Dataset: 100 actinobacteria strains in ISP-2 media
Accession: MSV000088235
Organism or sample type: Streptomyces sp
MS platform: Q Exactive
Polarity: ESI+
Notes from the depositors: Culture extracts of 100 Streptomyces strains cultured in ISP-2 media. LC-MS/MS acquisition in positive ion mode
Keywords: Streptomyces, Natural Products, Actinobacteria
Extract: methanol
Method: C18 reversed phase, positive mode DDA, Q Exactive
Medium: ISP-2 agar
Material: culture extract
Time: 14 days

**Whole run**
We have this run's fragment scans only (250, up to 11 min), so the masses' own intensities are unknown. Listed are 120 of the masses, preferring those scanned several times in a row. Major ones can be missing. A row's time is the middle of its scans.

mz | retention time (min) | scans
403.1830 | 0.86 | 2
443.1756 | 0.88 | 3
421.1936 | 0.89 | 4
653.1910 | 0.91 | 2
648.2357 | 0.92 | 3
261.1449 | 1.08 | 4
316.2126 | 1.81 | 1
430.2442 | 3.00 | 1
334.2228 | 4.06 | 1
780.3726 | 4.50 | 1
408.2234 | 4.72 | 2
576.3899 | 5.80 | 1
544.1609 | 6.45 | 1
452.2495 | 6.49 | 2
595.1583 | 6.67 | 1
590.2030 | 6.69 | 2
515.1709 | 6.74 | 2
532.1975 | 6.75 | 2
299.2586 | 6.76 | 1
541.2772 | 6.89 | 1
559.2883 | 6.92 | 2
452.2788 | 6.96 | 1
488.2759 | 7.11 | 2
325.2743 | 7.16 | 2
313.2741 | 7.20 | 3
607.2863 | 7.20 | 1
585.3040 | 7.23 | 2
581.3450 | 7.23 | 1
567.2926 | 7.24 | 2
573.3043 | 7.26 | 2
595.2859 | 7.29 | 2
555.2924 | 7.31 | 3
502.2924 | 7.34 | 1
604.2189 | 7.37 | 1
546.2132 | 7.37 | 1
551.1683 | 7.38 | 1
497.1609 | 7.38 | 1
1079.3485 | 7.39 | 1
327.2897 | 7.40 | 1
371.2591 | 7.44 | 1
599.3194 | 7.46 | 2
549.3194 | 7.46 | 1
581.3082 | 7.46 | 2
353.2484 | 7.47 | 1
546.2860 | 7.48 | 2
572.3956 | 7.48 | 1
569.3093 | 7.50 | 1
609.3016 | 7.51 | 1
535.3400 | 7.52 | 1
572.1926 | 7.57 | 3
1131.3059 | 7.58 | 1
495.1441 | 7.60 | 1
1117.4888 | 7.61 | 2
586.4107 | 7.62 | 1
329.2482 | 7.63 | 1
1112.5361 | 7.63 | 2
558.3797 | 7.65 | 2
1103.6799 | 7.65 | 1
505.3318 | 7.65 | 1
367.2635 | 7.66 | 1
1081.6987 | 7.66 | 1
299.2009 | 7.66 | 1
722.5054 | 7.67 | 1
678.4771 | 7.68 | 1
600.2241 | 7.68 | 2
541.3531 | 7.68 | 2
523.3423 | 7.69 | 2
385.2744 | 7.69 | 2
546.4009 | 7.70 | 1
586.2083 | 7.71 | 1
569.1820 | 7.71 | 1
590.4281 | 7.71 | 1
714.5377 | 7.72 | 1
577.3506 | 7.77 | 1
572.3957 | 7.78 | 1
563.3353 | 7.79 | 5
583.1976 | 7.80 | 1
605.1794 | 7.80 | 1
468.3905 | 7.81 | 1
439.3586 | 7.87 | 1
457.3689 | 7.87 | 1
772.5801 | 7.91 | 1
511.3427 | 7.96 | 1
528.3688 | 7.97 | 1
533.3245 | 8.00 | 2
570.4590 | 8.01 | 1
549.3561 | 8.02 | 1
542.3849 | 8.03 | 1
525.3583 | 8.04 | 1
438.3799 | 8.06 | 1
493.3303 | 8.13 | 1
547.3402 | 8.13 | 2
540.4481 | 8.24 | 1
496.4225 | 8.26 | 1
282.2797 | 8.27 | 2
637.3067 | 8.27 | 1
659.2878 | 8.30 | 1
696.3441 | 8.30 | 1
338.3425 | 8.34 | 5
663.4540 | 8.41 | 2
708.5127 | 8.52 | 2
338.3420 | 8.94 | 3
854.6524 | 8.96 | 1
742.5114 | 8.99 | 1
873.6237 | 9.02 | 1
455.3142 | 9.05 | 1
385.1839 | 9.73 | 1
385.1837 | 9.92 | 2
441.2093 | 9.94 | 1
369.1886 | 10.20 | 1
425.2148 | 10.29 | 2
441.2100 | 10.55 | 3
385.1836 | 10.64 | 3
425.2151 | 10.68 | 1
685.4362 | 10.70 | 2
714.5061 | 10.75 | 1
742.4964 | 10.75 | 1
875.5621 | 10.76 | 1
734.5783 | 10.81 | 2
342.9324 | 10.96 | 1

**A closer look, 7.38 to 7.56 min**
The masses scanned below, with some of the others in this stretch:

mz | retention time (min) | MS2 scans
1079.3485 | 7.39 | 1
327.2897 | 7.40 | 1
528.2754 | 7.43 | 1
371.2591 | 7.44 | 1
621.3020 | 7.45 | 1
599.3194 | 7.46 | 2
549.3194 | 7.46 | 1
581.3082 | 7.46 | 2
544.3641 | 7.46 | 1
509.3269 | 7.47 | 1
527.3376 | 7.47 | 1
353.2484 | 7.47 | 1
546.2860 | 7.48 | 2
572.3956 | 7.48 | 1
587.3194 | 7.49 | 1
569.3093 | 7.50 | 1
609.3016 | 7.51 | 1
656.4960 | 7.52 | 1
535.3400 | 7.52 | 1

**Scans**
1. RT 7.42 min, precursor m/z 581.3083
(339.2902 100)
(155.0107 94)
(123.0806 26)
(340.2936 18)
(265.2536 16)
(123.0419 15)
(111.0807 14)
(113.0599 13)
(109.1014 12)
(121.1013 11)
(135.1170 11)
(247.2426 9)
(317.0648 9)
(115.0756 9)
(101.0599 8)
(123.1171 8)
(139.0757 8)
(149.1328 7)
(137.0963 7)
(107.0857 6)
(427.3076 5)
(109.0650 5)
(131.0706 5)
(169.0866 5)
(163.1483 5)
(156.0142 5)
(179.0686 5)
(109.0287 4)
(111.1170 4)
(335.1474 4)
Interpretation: Likely formula C29H44N2O10 ([M+H]+, ion C29H45N2O10+). (p = 0.85). Likely class: Carboxylic acids and derivatives. A better scan would help confirm this.
Assigned peaks:
101.0599 C5H9O2+
107.0857 C8H11+
109.0287 C6H5O2+
109.0650 C7H9O+
109.1014 C8H13+
111.0807 C7H11O+
111.1170 C8H15+
113.0599 C6H9O2+
115.0756 C6H11O2+
121.1013 C9H13+
123.1171 C9H15+
131.0706 C6H11O3+
135.1170 C10H15+
137.0963 C9H13O+
139.0757 C8H11O2+
149.1328 C11H17+
163.1483 C12H19+
169.0866 C9H13O3+
247.2426 C18H31+
265.2536 C18H33O+
317.0648 C16H13O7+
335.1474 C18H23O6+
339.2902 C21H39O3+

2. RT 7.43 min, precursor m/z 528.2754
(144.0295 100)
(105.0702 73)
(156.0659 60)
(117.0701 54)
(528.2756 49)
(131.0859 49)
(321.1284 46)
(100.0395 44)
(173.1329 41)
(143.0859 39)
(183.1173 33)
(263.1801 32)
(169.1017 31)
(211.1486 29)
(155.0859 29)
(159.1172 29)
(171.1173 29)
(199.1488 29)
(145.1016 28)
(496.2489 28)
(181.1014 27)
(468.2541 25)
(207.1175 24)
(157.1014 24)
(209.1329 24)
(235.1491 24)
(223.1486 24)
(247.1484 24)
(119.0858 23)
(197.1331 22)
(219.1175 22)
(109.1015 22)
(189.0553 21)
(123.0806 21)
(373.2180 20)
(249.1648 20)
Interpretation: Neutral losses: CH4O to 496.2489, C2H4O2 to 468.2541. By mass alone: 173.1329 C13H17+, 171.1173 C13H15+, 169.1017 C13H13+, 159.1172 C12H15+, 157.1014 C12H13+, 156.0659 C7H10NO3+, 155.0859 C12H11+, 145.1016 C11H13+, 144.0295 C5H6NO4+, 143.0859 C11H11+, 131.0859 C10H11+, 119.0858 C9H11+, 117.0701 C9H9+, 109.1015 C8H13+, 105.0702 C8H9+, 100.0395 C4H6NO2+. Candidate ion formulas, none certain: C33H38NO5+ 0.48. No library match.

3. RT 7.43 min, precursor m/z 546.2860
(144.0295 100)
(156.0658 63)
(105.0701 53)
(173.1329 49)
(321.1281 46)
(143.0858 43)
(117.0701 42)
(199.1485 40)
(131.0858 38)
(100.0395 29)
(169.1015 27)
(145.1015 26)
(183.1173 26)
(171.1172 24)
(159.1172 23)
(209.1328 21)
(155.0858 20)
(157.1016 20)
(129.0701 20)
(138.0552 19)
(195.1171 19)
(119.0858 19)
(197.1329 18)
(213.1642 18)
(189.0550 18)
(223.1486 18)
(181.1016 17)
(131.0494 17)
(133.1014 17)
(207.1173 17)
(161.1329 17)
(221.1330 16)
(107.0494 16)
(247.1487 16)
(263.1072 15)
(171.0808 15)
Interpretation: Candidate ion formulas, none certain: C33H40NO6+ 0.65. Assuming C33H40NO6+: fragment formulas: 263.1072 C18H15O2+, 247.1487 C19H19+, 223.1486 C17H19+, 221.1330 C17H17+, 213.1642 C16H21+, 209.1328 C16H17+, 207.1173 C16H15+, 199.1485 C15H19+, 197.1329 C15H17+, 195.1171 C15H15+, 189.0550 C11H9O3+, 183.1173 C14H15+, 181.1016 C14H13+, 173.1329 C13H17+, 171.1172 C13H15+, 171.0808 C12H11O+, 169.1015 C13H13+, 161.1329 C12H17+, 159.1172 C12H15+, 157.1016 C12H13+, 156.0658 C7H10NO3+, 155.0858 C12H11+, 145.1015 C11H13+, 144.0295 C5H6NO4+, 143.0858 C11H11+, 138.0552 C7H8NO2+, 133.1014 C10H13+, 131.0858 C10H11+, 131.0494 C9H7O+, 129.0701 C10H9+, 119.0858 C9H11+, 117.0701 C9H9+, 107.0494 C7H7O+, 105.0701 C8H9+, 100.0395 C4H6NO2+. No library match.

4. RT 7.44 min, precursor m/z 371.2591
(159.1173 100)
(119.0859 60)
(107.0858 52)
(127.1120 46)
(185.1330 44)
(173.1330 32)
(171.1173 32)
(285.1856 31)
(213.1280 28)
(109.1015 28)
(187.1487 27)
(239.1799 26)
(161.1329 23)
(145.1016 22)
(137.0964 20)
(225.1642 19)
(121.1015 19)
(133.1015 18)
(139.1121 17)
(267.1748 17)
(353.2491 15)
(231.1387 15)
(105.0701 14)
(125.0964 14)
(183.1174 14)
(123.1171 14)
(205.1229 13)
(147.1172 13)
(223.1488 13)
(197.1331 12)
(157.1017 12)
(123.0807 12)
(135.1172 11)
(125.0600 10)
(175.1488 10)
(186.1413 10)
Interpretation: Composition C24H35O3+; not identified further. (p = 0.99).
Assigned peaks:
105.0701 C8H9+
107.0858 C8H11+
109.1015 C8H13+
119.0859 C9H11+
121.1015 C9H13+
123.1171 C9H15+
125.0600 C7H9O2+
125.0964 C8H13O+
127.1120 C8H15O+
133.1015 C10H13+
135.1172 C10H15+
137.0964 C9H13O+
139.1121 C9H15O+
145.1016 C11H13+
147.1172 C11H15+
157.1017 C12H13+
159.1173 C12H15+
161.1329 C12H17+
171.1173 C13H15+
173.1330 C13H17+
175.1488 C13H19+
183.1174 C14H15+
185.1330 C14H17+
187.1487 C14H19+
197.1331 C15H17+
205.1229 C13H17O2+
213.1280 C15H17O+
223.1488 C17H19+
225.1642 C17H21+
231.1387 C15H19O2+
239.1799 C18H23+
267.1748 C19H23O+
285.1856 C19H25O2+
353.2491 C24H33O2+

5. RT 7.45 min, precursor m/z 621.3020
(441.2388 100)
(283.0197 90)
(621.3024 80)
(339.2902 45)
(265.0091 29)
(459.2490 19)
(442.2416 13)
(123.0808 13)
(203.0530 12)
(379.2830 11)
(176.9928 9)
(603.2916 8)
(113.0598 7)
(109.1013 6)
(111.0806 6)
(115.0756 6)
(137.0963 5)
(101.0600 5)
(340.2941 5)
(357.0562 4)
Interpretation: Likely formula C27H51O12P ([M+Na]+, ion C27H51NaO12P+). (p = 0.95). Likely class: Glycerophospholipids.
Assigned peaks:
101.0600 C5H9O2+
109.1013 C8H13+
111.0806 C7H11O+
113.0598 C6H9O2+
115.0756 C6H11O2+
137.0963 C9H13O+
176.9928 C3H7NaO5P+
203.0530 C6H12NaO6+
265.0091 C6H11NaO8P+
283.0197 C6H13NaO9P+
339.2902 C21H39O3+
441.2388 C21H39NaO6P+
459.2490 C21H41NaO7P+
603.2916 C27H49NaO11P+
621.3024 precursor

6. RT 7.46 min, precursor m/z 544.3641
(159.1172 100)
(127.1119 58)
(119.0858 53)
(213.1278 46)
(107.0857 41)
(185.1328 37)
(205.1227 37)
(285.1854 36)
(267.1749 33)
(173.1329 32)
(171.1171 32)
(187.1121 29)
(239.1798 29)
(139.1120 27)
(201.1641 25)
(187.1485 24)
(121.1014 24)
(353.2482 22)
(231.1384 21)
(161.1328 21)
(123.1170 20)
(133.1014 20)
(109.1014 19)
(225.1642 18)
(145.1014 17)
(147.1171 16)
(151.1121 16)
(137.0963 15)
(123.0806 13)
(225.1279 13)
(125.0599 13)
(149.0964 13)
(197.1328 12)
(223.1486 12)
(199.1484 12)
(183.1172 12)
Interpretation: Likely formula C32H46O6 ([M+NH4]+, ion C32H50NO6+). (p = 0.85).
Assigned peaks:
107.0857 C8H11+
109.1014 C8H13+
119.0858 C9H11+
121.1014 C9H13+
123.1170 C9H15+
125.0599 C7H9O2+
127.1119 C8H15O+
133.1014 C10H13+
137.0963 C9H13O+
139.1120 C9H15O+
145.1014 C11H13+
147.1171 C11H15+
149.0964 C10H13O+
151.1121 C10H15O+
159.1172 C12H15+
161.1328 C12H17+
171.1171 C13H15+
173.1329 C13H17+
183.1172 C14H15+
185.1328 C14H17+
187.1121 C13H15O+
187.1485 C14H19+
197.1328 C15H17+
199.1484 C15H19+
201.1641 C15H21+
205.1227 C13H17O2+
213.1278 C15H17O+
223.1486 C17H19+
225.1279 C16H17O+
225.1642 C17H21+
231.1384 C15H19O2+
239.1798 C18H23+
267.1749 C19H23O+
285.1854 C19H25O2+
353.2482 C24H33O2+
Ranked candidates for C32H46O6 [M+NH4]+:
leptomycin A, CC(C=CC1OC(=O)C=CC1C)=CC(C)CC=CC(C)=CC(C)C(=O)C(C)C(O)C(C)CC(C)=CC(=O)O (0.12)
CCC(C=CC1CC=CC(=O)O1)=CC(C)CC=CC(C)=CC(C)C(=O)C(C)C(O)C(C)CC(C)=CC(=O)O (0.06)
none of these (0.82)

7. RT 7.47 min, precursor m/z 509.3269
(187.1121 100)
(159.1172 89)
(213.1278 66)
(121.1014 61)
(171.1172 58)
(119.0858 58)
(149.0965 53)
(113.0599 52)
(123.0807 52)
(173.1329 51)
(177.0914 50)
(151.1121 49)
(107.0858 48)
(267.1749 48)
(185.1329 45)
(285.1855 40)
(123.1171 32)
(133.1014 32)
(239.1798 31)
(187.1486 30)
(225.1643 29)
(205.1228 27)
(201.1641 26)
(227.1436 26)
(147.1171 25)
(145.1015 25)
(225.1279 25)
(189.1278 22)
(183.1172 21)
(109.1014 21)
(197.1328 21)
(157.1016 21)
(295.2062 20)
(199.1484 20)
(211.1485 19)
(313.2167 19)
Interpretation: Comes out with scan 6, and together they fit one molecule, C32H46O6, as [M+NH4]+ there and [M+H-H2O]+ here. The ion is then C32H45O5+.
Assigned peaks:
107.0858 C8H11+
109.1014 C8H13+
113.0599 C6H9O2+
119.0858 C9H11+
121.1014 C9H13+
123.1171 C9H15+
133.1014 C10H13+
145.1015 C11H13+
147.1171 C11H15+
149.0965 C10H13O+
151.1121 C10H15O+
157.1016 C12H13+
159.1172 C12H15+
171.1172 C13H15+
173.1329 C13H17+
177.0914 C11H13O2+
183.1172 C14H15+
185.1329 C14H17+
187.1121 C13H15O+
187.1486 C14H19+
189.1278 C13H17O+
197.1328 C15H17+
199.1484 C15H19+
201.1641 C15H21+
205.1228 C13H17O2+
211.1485 C16H19+
213.1278 C15H17O+
225.1279 C16H17O+
225.1643 C17H21+
227.1436 C16H19O+
239.1798 C18H23+
267.1749 C19H23O+
285.1855 C19H25O2+
295.2062 C21H27O+
313.2167 C21H29O2+

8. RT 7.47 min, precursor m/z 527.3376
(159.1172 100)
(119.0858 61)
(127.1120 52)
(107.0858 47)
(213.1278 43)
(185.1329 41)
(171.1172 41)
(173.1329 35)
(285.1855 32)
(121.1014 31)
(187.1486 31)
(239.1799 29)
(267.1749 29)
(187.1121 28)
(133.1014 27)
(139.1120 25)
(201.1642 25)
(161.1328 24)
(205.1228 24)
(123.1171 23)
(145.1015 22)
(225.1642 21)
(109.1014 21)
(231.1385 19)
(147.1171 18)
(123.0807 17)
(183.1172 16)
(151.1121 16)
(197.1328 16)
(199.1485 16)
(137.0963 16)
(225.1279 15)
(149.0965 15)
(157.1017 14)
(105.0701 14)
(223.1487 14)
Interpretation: Appears at about the same time as scan 6, and the two masses fit one molecule, C32H46O6, as [M+NH4]+ there and [M+H]+ here. That would make the ion C32H47O6+.
Assigned peaks:
105.0701 C8H9+
107.0858 C8H11+
109.1014 C8H13+
119.0858 C9H11+
121.1014 C9H13+
123.1171 C9H15+
127.1120 C8H15O+
133.1014 C10H13+
137.0963 C9H13O+
139.1120 C9H15O+
145.1015 C11H13+
147.1171 C11H15+
149.0965 C10H13O+
151.1121 C10H15O+
157.1017 C12H13+
159.1172 C12H15+
161.1328 C12H17+
171.1172 C13H15+
173.1329 C13H17+
183.1172 C14H15+
185.1329 C14H17+
187.1121 C13H15O+
187.1486 C14H19+
197.1328 C15H17+
199.1485 C15H19+
201.1642 C15H21+
205.1228 C13H17O2+
213.1278 C15H17O+
223.1487 C17H19+
225.1279 C16H17O+
225.1642 C17H21+
231.1385 C15H19O2+
239.1799 C18H23+
267.1749 C19H23O+
285.1855 C19H25O2+

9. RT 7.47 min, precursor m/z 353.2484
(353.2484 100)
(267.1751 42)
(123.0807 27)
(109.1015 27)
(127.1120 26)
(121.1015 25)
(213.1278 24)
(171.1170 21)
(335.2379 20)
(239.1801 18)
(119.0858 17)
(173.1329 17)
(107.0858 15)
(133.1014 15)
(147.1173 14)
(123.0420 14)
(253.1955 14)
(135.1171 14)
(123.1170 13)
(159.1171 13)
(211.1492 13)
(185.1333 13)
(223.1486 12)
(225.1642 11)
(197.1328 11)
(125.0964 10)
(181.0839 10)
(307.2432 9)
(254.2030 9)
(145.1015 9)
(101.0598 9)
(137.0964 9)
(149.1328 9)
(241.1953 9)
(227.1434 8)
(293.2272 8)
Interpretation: Composition C24H33O2+; not identified further. (p = 1.00).
Assigned peaks:
101.0598 C5H9O2+
107.0858 C8H11+
109.1015 C8H13+
119.0858 C9H11+
121.1015 C9H13+
123.1170 C9H15+
125.0964 C8H13O+
127.1120 C8H15O+
133.1014 C10H13+
135.1171 C10H15+
137.0964 C9H13O+
145.1015 C11H13+
147.1173 C11H15+
149.1328 C11H17+
159.1171 C12H15+
171.1170 C13H15+
173.1329 C13H17+
185.1333 C14H17+
197.1328 C15H17+
211.1492 C16H19+
213.1278 C15H17O+
223.1486 C17H19+
225.1642 C17H21+
227.1434 C16H19O+
239.1801 C18H23+
241.1953 C18H25+
253.1955 C19H25+
254.2030 C19H26+•
267.1751 C19H23O+
293.2272 C22H29+
307.2432 C23H31+
335.2379 C24H31O+
353.2484 precursor

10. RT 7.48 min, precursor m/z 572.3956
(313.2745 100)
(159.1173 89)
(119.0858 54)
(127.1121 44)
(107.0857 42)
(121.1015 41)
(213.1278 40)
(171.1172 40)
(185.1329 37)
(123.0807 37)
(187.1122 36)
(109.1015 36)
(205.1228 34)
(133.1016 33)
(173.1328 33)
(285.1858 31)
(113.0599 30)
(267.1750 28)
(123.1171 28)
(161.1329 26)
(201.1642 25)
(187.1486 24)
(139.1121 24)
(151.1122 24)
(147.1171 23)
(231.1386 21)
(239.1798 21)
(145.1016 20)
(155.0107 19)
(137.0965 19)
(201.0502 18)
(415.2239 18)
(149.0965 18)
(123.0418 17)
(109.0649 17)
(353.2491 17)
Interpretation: Composition C34H54NO6+; not identified further. (p = 1.00).
Assigned peaks:
107.0857 C8H11+
109.0649 C7H9O+
109.1015 C8H13+
113.0599 C6H9O2+
119.0858 C9H11+
121.1015 C9H13+
123.1171 C9H15+
127.1121 C8H15O+
133.1016 C10H13+
137.0965 C9H13O+
139.1121 C9H15O+
145.1016 C11H13+
147.1171 C11H15+
149.0965 C10H13O+
151.1122 C10H15O+
159.1173 C12H15+
161.1329 C12H17+
171.1172 C13H15+
173.1328 C13H17+
185.1329 C14H17+
187.1122 C13H15O+
187.1486 C14H19+
201.1642 C15H21+
205.1228 C13H17O2+
213.1278 C15H17O+
231.1386 C15H19O2+
239.1798 C18H23+
267.1750 C19H23O+
285.1858 C19H25O2+
313.2745 C19H37O3+
353.2491 C24H33O2+

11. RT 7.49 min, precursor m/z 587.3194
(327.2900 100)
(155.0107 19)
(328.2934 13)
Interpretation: A weak lead: LPI 17:0, C26H51O12P, [M+H]+. (p = 0.60).
Assigned peaks:
155.0107 C3H8O5P+
327.2900 C20H39O3+

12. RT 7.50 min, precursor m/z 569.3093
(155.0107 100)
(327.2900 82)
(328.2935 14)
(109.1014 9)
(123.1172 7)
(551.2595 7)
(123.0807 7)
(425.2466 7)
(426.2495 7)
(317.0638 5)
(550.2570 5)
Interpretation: A weak lead: LPI 17:0, C26H51O12P, [M+H-H2O]+. (p = 0.60).
Assigned peaks:
109.1014 C8H13+
123.1172 C9H15+
155.0107 C3H8O5P+
317.0638 C9H18O10P+
327.2900 C20H39O3+
425.2466 C23H38O5P+

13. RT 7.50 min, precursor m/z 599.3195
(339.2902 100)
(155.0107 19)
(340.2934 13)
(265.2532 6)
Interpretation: Comes out with scan 5, and the two masses fit one molecule, C27H51O12P, as [M+Na]+ there and [M+H]+ here. So this ion is probably C27H52O12P+.
Assigned peaks:
155.0107 C3H8O5P+
265.2532 C18H33O+
339.2902 C21H39O3+

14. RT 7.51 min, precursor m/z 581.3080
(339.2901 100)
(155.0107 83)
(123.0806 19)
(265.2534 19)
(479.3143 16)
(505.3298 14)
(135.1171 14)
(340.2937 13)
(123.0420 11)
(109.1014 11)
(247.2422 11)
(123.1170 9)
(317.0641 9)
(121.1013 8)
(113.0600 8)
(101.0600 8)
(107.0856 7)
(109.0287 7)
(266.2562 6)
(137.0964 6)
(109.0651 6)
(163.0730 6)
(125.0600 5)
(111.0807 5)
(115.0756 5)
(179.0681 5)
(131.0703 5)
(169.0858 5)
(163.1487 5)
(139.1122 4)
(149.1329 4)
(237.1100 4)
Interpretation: Likely formula C29H44N2O10 ([M+H]+, ion C29H45N2O10+). A better scan would help confirm this. (p = 0.78).
Assigned peaks:
101.0600 C5H9O2+
107.0856 C8H11+
109.0287 C6H5O2+
109.0651 C7H9O+
109.1014 C8H13+
111.0807 C7H11O+
113.0600 C6H9O2+
115.0756 C6H11O2+
121.1013 C9H13+
123.1170 C9H15+
125.0600 C7H9O2+
131.0703 C6H11O3+
135.1171 C10H15+
137.0964 C9H13O+
139.1122 C9H15O+
149.1329 C11H17+
163.1487 C12H19+
169.0858 C9H13O3+
247.2422 C18H31+
265.2534 C18H33O+
317.0641 C16H13O7+
339.2901 C21H39O3+
479.3143 C26H43N2O6+

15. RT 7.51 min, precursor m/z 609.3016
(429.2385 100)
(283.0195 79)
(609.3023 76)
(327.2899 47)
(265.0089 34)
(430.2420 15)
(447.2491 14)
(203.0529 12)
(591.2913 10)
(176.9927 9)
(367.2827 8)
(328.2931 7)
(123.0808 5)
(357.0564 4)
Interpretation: Comes out with scan 11, and together they fit one molecule, C26H51O12P, as [M+H]+ there and [M+Na]+ here. The ion is then C26H51NaO12P+.
Assigned peaks:
176.9927 C3H7NaO5P+
203.0529 C6H12NaO6+
265.0089 C6H11NaO8P+
283.0195 C6H13NaO9P+
327.2899 C20H39O3+
429.2385 C20H39NaO6P+
447.2491 C20H41NaO7P+
591.2913 C26H49NaO11P+
609.3023 precursor

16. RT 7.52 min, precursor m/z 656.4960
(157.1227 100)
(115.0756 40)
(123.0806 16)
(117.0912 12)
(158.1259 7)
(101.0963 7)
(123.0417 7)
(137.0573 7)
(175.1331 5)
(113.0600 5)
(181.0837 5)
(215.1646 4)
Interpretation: Likely formula C33H66O11 ([M+NH4]+, ion C33H70NO11+). (p = 0.80).
Assigned peaks:
101.0963 C6H13O+
113.0600 C6H9O2+
115.0756 C6H11O2+
117.0912 C6H13O2+
157.1227 C9H17O2+
175.1331 C9H19O3+
215.1646 C12H23O3+
Ranked candidates for C33H66O11 [M+NH4]+:
C=CCOCC(C)OCC(C)OCC(C)OCC(C)OCC(C)OCC(C)OCC(C)OCC(C)OCC(C)OCC(C)O (in silico) (0.09)
C=CCOC(C)COC(C)COC(C)COC(C)COC(C)COC(C)COC(C)COC(C)COC(C)COC(C)CO (in silico) (0.06)
C=CCOCCCOCCCOCCCOCCCOCCCOCCCOCCCOCCCOCCCOCC(C)O (0.05)
CCC(C)(C)C(=O)OCC(C)OCC(C)OCC(C)OCC(C)OCC(C)OCC(C)OCC(C)OCC(C)OCC(C)O (0.03)
none of these (0.77)

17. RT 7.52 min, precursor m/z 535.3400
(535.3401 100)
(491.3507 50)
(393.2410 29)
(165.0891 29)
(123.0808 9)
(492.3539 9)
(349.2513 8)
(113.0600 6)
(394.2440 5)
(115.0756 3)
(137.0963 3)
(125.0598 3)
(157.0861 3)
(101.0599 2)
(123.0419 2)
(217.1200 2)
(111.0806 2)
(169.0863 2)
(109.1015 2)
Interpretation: Tentative composition C32H48NaO5+. (p = 0.61).
Assigned peaks:
101.0599 C5H9O2+
109.1015 C8H13+
111.0806 C7H11O+
113.0600 C6H9O2+
115.0756 C6H11O2+
125.0598 C7H9O2+
137.0963 C9H13O+
157.0861 C8H13O3+
165.0891 C8H14NaO2+
169.0863 C9H13O3+
217.1200 C12H18NaO2+
491.3507 C31H48NaO3+
535.3401 precursor
Ranked candidates for C32H48O5 [M+Na]+:
11-oxoursolic acid acetate, CC(=O)OC1CCC2(C)C(CCC3(C)C2C(=O)C=C2C4C(C)C(C)CCC4(C(=O)O)CCC23C)C1(C)C (0.19)
none of these (0.81)

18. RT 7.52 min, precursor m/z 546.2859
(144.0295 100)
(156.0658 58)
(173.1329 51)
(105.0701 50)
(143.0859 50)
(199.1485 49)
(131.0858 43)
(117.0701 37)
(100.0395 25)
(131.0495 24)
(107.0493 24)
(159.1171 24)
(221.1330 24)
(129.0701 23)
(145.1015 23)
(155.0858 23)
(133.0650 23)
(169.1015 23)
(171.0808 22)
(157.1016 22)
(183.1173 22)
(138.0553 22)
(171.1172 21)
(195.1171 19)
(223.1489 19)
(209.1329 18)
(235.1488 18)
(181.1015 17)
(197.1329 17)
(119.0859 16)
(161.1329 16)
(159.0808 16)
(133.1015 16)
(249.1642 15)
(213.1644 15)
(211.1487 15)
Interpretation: Candidate ion formulas, none certain: C33H40NO6+ 0.51. Assuming C33H40NO6+: fragments: 249.1642 C19H21+, 235.1488 C18H19+, 223.1489 C17H19+, 221.1330 C17H17+, 213.1644 C16H21+, 211.1487 C16H19+, 209.1329 C16H17+, 199.1485 C15H19+, 197.1329 C15H17+, 195.1171 C15H15+, 183.1173 C14H15+, 181.1015 C14H13+, 173.1329 C13H17+, 171.1172 C13H15+, 171.0808 C12H11O+, 169.1015 C13H13+, 161.1329 C12H17+, 159.1171 C12H15+, 159.0808 C11H11O+, 157.1016 C12H13+, 156.0658 C7H10NO3+, 155.0858 C12H11+, 145.1015 C11H13+, 144.0295 C5H6NO4+, 143.0859 C11H11+, 138.0553 C7H8NO2+, 133.1015 C10H13+, 133.0650 C9H9O+, 131.0858 C10H11+, 131.0495 C9H7O+, 129.0701 C10H9+, 119.0859 C9H11+, 117.0701 C9H9+, 107.0493 C7H7O+, 105.0701 C8H9+, 100.0395 C4H6NO2+. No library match.

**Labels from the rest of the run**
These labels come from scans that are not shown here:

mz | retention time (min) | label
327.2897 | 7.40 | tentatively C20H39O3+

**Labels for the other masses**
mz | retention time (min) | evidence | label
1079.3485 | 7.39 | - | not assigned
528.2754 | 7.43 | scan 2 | not assigned
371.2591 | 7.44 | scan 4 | C24H35O3+
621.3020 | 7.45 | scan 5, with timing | probably [M+Na]+ of the molecule that gives 599.3194 (C27H51O12P)
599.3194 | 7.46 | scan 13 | probably C27H51O12P [M+H]+
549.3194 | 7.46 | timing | probably [M+Na]+ of the molecule that gives 527.3376 (C32H46O6)
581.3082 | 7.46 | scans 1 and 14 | probably C29H44N2O10 [M+H]+
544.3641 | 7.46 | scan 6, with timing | probably [M+NH4]+ of the molecule that gives 527.3376 (C32H46O6)
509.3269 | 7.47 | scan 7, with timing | probably [M+H-H2O]+ of the molecule that gives 527.3376 (C32H46O6)
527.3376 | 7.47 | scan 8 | probably C32H46O6 [M+H]+
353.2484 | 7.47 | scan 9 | C24H33O2+
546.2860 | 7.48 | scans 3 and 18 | not assigned
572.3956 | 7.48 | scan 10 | C34H54NO6+
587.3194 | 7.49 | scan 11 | tentatively LPI 17:0, C26H51O12P [M+H]+
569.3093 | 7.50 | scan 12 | tentatively LPI 17:0, C26H51O12P [M+H-H2O]+
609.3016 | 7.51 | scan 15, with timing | probably [M+Na]+ of the molecule that gives 587.3194 (tentatively LPI 17:0)
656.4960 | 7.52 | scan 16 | probably C33H66O11 [M+NH4]+
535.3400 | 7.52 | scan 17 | tentatively C32H48NaO5+

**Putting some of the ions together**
- At 7.46 min, 2 masses probably come from one molecule, C27H51O12P: 599.3194 [M+H]+ and 621.3020 [M+Na]+.
- At 7.47 min, 4 masses probably come from one molecule, C32H46O6: 527.3376 [M+H]+, 549.3194 [M+Na]+, 544.3641 [M+NH4]+ and 509.3269 [M+H-H2O]+.
- At 7.49 min, 2 masses probably come from one molecule, tentatively LPI 17:0 (C26H51O12P): 587.3194 [M+H]+ and 609.3016 [M+Na]+.